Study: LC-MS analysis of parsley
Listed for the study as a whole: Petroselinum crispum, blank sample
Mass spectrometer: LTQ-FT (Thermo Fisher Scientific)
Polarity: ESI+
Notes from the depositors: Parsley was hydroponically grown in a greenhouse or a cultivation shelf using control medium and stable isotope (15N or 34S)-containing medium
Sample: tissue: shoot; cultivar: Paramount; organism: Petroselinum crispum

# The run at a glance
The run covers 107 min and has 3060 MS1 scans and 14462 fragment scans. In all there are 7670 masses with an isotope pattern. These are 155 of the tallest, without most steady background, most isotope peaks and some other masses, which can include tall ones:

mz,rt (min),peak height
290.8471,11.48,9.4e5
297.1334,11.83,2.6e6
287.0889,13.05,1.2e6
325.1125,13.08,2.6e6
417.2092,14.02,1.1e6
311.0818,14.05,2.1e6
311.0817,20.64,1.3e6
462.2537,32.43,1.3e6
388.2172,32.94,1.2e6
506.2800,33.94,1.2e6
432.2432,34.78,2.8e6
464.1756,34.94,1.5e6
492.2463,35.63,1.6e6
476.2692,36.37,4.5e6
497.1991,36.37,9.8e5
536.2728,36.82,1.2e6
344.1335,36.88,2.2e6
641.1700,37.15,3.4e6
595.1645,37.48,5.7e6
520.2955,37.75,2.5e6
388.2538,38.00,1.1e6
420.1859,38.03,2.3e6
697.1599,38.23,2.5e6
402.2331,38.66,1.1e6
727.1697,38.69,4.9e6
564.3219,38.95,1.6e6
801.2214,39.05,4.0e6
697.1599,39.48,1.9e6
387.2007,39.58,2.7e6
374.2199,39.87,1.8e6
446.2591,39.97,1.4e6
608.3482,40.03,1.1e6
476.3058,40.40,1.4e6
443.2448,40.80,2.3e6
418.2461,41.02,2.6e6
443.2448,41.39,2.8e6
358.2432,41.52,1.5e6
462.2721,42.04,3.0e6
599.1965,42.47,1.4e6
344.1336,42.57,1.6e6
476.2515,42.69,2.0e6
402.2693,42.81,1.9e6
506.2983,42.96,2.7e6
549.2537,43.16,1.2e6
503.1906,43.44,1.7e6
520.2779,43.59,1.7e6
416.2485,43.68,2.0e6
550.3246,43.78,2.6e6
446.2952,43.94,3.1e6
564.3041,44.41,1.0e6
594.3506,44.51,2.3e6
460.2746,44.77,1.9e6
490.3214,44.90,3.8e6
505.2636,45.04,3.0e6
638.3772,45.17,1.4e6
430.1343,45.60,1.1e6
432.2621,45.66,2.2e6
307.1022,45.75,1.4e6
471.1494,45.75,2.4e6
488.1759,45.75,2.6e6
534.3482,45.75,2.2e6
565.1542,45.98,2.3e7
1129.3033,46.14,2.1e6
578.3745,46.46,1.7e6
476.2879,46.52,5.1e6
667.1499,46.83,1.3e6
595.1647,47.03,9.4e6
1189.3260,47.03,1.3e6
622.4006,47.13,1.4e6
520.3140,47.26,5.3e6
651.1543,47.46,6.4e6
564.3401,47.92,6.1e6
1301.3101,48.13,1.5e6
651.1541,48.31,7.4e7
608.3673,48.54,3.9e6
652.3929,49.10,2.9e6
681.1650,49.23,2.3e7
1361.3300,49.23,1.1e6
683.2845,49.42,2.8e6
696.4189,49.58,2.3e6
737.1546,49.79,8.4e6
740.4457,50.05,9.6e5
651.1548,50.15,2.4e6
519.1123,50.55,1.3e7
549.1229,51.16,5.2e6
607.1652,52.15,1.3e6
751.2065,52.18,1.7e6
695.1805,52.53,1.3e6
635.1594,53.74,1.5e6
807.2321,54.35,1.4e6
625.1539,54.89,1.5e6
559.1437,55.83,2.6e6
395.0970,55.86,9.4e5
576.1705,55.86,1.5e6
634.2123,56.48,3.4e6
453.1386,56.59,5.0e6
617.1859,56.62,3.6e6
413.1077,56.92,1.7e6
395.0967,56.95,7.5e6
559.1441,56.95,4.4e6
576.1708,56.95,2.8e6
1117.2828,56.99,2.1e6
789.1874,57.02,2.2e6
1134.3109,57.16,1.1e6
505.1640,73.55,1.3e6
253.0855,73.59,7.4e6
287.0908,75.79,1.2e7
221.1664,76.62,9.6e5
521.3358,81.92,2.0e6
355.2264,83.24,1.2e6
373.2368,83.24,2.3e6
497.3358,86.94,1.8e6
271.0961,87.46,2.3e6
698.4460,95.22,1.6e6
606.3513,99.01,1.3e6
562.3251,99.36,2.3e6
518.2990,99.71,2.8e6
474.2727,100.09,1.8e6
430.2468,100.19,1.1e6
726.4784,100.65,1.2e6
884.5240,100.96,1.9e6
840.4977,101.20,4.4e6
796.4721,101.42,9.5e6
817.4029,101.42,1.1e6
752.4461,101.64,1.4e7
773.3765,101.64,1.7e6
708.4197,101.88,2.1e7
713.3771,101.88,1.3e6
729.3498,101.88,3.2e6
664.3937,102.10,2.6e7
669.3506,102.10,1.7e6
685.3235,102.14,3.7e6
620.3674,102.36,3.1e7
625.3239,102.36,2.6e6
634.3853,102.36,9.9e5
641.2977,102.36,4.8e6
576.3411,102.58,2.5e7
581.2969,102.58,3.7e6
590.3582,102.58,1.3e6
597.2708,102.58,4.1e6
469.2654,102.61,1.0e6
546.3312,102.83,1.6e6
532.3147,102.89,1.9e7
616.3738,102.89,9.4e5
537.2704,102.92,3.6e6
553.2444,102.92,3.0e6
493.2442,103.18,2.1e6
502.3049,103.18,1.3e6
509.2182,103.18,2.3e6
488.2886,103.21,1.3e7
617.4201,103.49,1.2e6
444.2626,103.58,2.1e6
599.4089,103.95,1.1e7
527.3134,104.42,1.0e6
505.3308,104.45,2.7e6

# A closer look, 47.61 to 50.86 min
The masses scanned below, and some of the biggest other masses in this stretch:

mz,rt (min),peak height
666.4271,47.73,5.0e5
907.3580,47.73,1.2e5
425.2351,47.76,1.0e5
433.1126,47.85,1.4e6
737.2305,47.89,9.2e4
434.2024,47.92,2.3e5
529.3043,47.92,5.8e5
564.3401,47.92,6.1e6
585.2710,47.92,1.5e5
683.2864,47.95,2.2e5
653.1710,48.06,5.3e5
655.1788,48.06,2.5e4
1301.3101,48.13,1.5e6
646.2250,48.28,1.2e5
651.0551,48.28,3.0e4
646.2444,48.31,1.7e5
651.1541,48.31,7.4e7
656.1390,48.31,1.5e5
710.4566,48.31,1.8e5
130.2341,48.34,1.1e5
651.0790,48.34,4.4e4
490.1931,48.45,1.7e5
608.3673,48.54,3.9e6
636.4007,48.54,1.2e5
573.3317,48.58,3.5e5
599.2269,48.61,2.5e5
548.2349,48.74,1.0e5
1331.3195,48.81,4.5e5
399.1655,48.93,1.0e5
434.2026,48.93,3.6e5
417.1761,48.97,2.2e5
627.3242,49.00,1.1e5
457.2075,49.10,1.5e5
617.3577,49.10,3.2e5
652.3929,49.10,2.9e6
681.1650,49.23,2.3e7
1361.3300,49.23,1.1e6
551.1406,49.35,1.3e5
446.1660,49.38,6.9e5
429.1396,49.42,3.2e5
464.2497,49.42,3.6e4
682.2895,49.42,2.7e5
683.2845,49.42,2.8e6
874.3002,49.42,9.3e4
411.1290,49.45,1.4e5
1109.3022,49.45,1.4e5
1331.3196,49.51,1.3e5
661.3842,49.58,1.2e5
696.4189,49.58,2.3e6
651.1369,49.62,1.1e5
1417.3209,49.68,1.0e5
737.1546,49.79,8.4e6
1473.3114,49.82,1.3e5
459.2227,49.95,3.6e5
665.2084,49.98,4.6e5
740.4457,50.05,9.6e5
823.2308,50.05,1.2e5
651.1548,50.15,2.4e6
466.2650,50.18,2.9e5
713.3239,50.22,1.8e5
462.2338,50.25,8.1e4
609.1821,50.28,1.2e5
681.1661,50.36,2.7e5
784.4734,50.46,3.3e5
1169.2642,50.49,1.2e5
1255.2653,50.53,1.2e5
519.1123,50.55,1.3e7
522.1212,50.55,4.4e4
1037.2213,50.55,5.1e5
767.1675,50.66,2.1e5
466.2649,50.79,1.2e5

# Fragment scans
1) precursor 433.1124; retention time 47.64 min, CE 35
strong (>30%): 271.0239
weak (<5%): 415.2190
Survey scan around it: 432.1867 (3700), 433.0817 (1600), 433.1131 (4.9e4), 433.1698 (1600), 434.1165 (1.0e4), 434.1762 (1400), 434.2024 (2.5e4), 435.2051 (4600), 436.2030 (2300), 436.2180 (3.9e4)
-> The ion is C21H21O10+.

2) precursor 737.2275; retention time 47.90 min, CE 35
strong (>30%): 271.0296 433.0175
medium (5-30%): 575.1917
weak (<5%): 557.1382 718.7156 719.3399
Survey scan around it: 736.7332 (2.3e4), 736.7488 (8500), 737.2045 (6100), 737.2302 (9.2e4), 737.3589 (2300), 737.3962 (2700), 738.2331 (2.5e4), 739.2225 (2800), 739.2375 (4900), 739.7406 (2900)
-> Candidate ion formulas, none certain: C28H42N4O17P+ 0.18.

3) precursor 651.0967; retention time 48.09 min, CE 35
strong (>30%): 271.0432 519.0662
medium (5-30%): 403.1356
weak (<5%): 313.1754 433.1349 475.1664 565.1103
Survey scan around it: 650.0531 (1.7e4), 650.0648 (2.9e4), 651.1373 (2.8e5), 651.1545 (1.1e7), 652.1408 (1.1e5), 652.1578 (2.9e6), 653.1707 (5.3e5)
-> Unassigned. The spectrum may be mixed.

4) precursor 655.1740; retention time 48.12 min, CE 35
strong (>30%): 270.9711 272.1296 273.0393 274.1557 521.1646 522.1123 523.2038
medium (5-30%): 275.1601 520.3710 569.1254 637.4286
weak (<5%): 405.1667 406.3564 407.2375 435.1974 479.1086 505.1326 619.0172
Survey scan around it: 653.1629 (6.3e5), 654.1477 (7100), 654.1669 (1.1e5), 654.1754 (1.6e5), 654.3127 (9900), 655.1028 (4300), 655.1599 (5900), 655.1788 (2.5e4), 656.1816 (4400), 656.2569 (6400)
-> Candidate ion formulas, none certain: C24H36N2O17P+ 0.09. The spectrum may be mixed.

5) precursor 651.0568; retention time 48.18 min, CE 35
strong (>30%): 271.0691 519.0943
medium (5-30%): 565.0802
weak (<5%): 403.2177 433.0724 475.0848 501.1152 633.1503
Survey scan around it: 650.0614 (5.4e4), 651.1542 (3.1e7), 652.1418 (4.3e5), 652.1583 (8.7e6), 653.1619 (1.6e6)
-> No annotation. The spectrum may be mixed.

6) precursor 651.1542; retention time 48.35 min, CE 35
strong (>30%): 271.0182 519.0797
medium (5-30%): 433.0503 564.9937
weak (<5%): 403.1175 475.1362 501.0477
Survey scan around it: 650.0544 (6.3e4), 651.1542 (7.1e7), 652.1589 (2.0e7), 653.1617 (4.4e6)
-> The ion is C29H31O17+. This scan alone may not settle the call. Much of the strong signal is not assigned to this ion.

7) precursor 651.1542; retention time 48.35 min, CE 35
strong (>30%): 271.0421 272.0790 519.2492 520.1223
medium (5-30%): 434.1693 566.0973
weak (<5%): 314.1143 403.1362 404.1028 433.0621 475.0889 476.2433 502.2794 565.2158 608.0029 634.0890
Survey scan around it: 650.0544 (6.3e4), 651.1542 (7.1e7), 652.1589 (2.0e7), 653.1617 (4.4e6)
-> The ion is C29H31O17+. This scan alone may not settle the call.

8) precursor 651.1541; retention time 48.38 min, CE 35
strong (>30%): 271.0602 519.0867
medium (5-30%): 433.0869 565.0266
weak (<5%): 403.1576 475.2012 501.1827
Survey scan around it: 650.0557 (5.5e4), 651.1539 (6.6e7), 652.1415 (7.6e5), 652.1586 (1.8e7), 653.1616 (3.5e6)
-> The ion is C29H31O17+. This scan alone may not settle the call.
Annotated peaks:
- 271.0602 C15H11O5+

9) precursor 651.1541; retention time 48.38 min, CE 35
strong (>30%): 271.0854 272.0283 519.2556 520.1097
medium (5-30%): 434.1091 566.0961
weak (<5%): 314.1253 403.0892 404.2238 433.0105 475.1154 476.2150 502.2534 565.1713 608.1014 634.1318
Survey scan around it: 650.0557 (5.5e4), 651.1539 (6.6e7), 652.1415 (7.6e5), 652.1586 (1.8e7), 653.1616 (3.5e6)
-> The ion is C29H31O17+. This scan alone may not settle the call.

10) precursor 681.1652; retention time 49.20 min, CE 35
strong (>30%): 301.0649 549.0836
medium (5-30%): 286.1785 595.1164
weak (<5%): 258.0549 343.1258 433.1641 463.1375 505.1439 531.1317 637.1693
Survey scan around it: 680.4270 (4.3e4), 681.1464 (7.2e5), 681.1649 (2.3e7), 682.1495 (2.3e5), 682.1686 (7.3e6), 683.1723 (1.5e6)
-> Best ion formula, uncertain: C30H33O18+.
Candidates for C30H32O18 [M+H]+, with the chance of each:
- Chrysoeriol 7-O-(6''-malonyl-apiosyl-glucoside), COc1cc(-c2cc(=O)c3c(O)cc(OC4OC(COC(=O)CC(=O)O)C(O)C(O)C4OC4OCC(O)(CO)C4O)cc3o2)ccc1O, p=12%
- other, p=88%
Annotated peaks:
- 463.1375 C26H23O8+

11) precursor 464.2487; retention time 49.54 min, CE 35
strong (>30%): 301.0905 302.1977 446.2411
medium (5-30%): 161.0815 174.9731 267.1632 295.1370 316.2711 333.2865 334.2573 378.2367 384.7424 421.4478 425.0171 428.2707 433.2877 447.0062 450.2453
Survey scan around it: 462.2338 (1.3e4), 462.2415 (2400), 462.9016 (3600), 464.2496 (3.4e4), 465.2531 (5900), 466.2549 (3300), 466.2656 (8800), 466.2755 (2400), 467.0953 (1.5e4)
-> Best ion formula, uncertain: C21H38NO10+.

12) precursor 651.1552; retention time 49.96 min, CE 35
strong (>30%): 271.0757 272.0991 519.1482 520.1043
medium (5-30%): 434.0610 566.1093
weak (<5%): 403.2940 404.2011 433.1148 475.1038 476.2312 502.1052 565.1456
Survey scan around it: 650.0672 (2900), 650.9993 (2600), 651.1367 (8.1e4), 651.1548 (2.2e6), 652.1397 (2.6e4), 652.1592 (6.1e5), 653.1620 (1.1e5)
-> The ion is C29H31O17+. This scan alone may not settle the call.
Annotated peaks:
- 520.1043 C20H24O16+•
- 519.1482 C25H27O12+ (loss of C4H4O5)
- 433.1148 C21H21O10+
- 271.0757 C19H11O2+

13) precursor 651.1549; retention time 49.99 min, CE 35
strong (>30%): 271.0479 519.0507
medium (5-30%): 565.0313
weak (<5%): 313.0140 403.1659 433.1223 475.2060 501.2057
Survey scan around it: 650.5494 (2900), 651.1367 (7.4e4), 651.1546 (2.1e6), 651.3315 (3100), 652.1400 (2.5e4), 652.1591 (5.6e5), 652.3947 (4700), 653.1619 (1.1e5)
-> The ion is C29H31O17+. This scan alone may not settle the call. Much of the strong signal is not assigned to this ion.

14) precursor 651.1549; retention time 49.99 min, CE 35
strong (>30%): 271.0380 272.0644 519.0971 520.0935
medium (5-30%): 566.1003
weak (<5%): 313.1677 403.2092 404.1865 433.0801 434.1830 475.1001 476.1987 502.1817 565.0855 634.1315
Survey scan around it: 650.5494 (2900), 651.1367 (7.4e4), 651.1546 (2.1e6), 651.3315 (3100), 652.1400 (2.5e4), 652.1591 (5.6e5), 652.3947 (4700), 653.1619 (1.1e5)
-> The ion is C29H31O17+. This scan alone may not settle the call.
Annotated peaks:
- 519.0971 C20H23O16+ (loss of C9H8O)

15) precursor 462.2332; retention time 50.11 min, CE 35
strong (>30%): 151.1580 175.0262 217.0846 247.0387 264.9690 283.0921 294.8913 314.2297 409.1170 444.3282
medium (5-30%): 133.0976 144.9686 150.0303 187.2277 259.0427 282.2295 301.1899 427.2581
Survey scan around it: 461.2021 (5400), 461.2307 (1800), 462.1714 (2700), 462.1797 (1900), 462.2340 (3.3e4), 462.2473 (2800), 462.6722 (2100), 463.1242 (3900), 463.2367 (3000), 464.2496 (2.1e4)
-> Not annotated.

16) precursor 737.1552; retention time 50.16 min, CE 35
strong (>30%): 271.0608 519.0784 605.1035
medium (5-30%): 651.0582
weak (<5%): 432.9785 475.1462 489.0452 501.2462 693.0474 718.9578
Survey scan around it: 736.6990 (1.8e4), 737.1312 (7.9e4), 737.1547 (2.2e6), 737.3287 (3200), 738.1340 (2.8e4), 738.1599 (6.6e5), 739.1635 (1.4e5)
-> Candidate ion formulas, none certain: C24H39N2O20P2+ 0.17.

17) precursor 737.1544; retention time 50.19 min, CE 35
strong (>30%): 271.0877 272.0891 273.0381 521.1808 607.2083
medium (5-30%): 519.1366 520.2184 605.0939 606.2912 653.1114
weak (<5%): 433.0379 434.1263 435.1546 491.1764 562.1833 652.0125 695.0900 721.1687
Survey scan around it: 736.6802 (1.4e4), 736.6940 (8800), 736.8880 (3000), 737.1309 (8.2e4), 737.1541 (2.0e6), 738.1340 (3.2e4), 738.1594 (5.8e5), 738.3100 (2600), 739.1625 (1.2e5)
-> Candidate ion formulas, none certain: C24H39N2O20P2+ 0.10.

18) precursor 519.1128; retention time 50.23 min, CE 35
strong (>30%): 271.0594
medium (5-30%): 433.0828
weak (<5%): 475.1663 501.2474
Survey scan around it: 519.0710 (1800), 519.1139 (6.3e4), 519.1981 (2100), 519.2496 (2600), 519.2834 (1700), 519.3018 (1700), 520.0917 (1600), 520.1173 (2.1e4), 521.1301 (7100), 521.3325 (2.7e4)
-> Best ion formula, uncertain: C24H23O13+.
Candidates, with the chance of each:
- O=C(O)CC(=O)OCC1OC(Oc2cc(O)c3c(=O)cc(-c4ccc(O)cc4)oc3c2)C(O)C(O)C1O as [M+H]+, p=18%
- Malonylgenistin, O=C(O)CC(=O)OCC1OC(Oc2cc(O)c3c(=O)c(-c4ccc(O)cc4)coc3c2)C(O)C(O)C1O as [M+H]+, p=10%
- Pelargonidin 3-O-(6-O-malonyl-glucoside), O=C(O)CC(=O)OCC1OC(Oc2cc3c(O)cc(O)cc3[o+]c2-c2ccc(O)cc2)C(O)C(O)C1O as [M]+, p=9%
- other, p=63%
Annotated peaks:
- 271.0594 C15H11O5+

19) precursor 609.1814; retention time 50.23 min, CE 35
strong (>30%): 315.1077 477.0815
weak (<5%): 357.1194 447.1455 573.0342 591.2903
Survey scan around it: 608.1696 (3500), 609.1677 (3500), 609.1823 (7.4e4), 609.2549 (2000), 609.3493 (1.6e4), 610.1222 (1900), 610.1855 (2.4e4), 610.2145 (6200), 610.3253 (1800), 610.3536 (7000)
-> The ion is C28H33O15+.
Annotated peaks:
- 477.0815 C25H17O10+
- 447.1455 C26H23O7+
- 315.1077 C14H19O8+

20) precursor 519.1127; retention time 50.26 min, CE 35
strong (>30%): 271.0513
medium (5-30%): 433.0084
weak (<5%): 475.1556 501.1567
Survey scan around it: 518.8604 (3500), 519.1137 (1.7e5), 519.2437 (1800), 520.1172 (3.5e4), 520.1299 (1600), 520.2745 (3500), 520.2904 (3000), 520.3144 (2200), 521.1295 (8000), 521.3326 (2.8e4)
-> Best ion formula, uncertain: C24H23O13+. This scan alone may not settle the call. Much of the strong signal is not assigned to this ion.

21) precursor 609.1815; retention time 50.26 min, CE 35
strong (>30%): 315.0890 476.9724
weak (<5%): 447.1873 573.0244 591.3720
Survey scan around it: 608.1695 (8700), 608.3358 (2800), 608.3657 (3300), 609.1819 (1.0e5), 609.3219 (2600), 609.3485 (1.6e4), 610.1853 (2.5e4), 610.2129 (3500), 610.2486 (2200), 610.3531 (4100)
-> The ion is C28H33O15+.

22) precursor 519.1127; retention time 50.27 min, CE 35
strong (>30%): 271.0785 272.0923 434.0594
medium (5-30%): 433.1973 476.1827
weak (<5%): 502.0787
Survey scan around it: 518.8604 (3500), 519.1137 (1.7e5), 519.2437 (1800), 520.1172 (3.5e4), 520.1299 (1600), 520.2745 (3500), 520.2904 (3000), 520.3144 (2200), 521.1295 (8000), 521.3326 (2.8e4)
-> Best ion formula, uncertain: C24H23O13+. This scan alone may not settle the call. Much of the strong signal is not assigned to this ion.

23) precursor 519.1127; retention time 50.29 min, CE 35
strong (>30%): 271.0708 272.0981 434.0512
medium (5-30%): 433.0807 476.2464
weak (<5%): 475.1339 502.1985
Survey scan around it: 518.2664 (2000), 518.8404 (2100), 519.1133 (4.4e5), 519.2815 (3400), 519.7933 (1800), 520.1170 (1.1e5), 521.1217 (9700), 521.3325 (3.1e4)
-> Best ion formula, uncertain: C24H23O13+. This scan alone may not settle the call. Much of the strong signal is not assigned to this ion.

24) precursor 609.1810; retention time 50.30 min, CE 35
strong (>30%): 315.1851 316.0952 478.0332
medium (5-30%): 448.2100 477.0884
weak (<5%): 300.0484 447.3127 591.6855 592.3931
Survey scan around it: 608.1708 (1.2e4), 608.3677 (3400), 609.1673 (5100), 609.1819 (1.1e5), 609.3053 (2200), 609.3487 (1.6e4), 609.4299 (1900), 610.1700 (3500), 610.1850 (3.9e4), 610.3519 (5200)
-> Best ion formula, uncertain: C28H33O15+.

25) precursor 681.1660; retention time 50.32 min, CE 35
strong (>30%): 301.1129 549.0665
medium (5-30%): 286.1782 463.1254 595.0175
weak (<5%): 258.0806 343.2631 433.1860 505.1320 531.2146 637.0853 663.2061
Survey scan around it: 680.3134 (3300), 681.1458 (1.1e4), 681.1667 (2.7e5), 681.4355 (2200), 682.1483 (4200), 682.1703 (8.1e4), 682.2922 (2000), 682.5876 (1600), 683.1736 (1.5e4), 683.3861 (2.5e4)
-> Candidate ion formulas, none certain: C30H33O18+ 0.87. If right, neutral C30H32O18, [M+H]+. Under C30H33O18+: assigned product ions: 549.0665 C27H17O13+, 463.1254 C22H23O11+, 301.1129 C10H21O10+.

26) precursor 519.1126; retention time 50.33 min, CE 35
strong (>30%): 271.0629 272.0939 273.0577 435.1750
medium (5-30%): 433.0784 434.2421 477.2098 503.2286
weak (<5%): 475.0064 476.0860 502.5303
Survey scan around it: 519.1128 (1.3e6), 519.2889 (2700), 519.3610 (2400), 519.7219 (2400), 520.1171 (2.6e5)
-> Best ion formula, uncertain: C24H23O13+. This scan alone may not settle the call. Much of the strong signal is not assigned to this ion.

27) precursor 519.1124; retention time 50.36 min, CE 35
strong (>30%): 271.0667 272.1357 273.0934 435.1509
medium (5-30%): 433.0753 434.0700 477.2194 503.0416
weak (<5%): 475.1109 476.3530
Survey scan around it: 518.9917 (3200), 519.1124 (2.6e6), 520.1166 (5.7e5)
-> Best ion formula, uncertain: C24H23O13+. This scan alone may not settle the call.

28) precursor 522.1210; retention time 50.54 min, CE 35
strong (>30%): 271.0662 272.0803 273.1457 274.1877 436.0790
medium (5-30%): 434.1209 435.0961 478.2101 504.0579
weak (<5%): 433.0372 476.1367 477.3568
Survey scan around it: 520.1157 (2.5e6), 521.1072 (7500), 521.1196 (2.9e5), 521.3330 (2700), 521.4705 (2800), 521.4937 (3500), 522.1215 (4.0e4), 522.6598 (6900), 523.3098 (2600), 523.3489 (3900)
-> Candidate ion formulas, none certain: C19H28N3O10S2+ 0.27.

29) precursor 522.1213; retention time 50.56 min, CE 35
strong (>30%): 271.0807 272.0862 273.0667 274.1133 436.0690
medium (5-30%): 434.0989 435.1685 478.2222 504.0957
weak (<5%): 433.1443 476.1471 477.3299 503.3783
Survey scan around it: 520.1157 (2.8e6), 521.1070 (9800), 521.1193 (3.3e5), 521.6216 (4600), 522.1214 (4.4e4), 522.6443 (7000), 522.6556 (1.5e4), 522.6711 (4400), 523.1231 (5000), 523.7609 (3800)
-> Candidate ion formulas, none certain: C26H24F3KN3OS+ 0.15. The spectrum may be mixed.

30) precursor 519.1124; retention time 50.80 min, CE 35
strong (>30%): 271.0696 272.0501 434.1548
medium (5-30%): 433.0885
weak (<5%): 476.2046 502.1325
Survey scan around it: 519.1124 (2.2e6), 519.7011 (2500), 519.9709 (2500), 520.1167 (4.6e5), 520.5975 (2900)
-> No confident match or formula.

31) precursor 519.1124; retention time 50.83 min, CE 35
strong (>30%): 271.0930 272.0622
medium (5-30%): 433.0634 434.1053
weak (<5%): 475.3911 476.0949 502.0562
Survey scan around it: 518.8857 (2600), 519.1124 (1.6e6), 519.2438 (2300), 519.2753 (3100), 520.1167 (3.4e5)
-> Candidate ion formulas, none certain: C18H24N4O12P+ 0.22.

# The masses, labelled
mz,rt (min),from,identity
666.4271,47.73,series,"likely a PEG-type polymer or detergent, one of a series 44.026 Da apart in neutral mass"
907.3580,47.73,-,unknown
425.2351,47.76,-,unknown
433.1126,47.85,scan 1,C21H21O10+
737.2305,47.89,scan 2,unknown
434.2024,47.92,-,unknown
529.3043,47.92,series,"likely a PEG-type polymer or detergent, one of a series 44.026 Da apart in neutral mass"
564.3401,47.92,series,"likely a PEG-type polymer or detergent, one of a series 44.026 Da apart in neutral mass"
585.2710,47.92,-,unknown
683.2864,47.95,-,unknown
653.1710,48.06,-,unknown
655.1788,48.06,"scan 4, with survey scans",probably an isotope peak of 653.1710
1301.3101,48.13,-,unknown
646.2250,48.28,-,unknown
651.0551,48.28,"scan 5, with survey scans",probably an isotope peak of 650.0409
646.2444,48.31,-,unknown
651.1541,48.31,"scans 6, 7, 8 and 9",probably C29H31O17+ (the spectrum may be mixed)
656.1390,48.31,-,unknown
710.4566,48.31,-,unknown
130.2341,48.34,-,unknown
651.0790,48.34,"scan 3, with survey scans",probably an isotope peak of 650.0640
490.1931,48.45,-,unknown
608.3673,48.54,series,"likely a PEG-type polymer or detergent, one of a series 44.026 Da apart in neutral mass"
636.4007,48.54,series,"likely a PEG-type polymer or detergent, one of a series 44.026 Da apart in neutral mass"
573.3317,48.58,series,"likely a PEG-type polymer or detergent, one of a series 44.026 Da apart in neutral mass"
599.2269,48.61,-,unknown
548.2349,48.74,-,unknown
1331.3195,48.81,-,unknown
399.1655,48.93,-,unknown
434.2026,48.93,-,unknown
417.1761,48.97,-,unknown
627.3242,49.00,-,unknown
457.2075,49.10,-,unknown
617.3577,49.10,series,"likely a PEG-type polymer or detergent, one of a series 44.026 Da apart in neutral mass"
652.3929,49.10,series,"likely a PEG-type polymer or detergent, one of a series 44.026 Da apart in neutral mass"
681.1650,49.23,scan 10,tentatively C30H33O18+
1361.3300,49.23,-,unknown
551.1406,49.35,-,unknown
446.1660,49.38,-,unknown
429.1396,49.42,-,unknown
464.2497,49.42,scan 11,tentatively C21H38NO10+
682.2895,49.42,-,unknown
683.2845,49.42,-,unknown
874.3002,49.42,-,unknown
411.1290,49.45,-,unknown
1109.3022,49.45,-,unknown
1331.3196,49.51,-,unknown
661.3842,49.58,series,"likely a PEG-type polymer or detergent, one of a series 44.026 Da apart in neutral mass"
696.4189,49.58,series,"likely a PEG-type polymer or detergent, one of a series 44.026 Da apart in neutral mass"
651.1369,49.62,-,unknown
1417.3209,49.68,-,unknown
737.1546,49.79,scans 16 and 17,unknown
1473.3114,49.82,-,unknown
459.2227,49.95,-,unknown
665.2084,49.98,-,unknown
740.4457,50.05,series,"likely a PEG-type polymer or detergent, one of a series 44.026 Da apart in neutral mass"
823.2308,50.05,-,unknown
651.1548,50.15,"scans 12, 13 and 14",probably C29H31O17+
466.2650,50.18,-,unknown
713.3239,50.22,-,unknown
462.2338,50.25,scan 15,unknown
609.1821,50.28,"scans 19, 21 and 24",C28H33O15+
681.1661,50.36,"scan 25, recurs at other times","unknown (perhaps background, or a peak's tail)"
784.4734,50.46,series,"likely a PEG-type polymer or detergent, one of a series 44.026 Da apart in neutral mass"
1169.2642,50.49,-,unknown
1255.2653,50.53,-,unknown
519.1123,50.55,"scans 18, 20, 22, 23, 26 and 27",tentatively C24H23O13+
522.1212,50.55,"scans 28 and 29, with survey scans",probably an isotope peak of 519.1123
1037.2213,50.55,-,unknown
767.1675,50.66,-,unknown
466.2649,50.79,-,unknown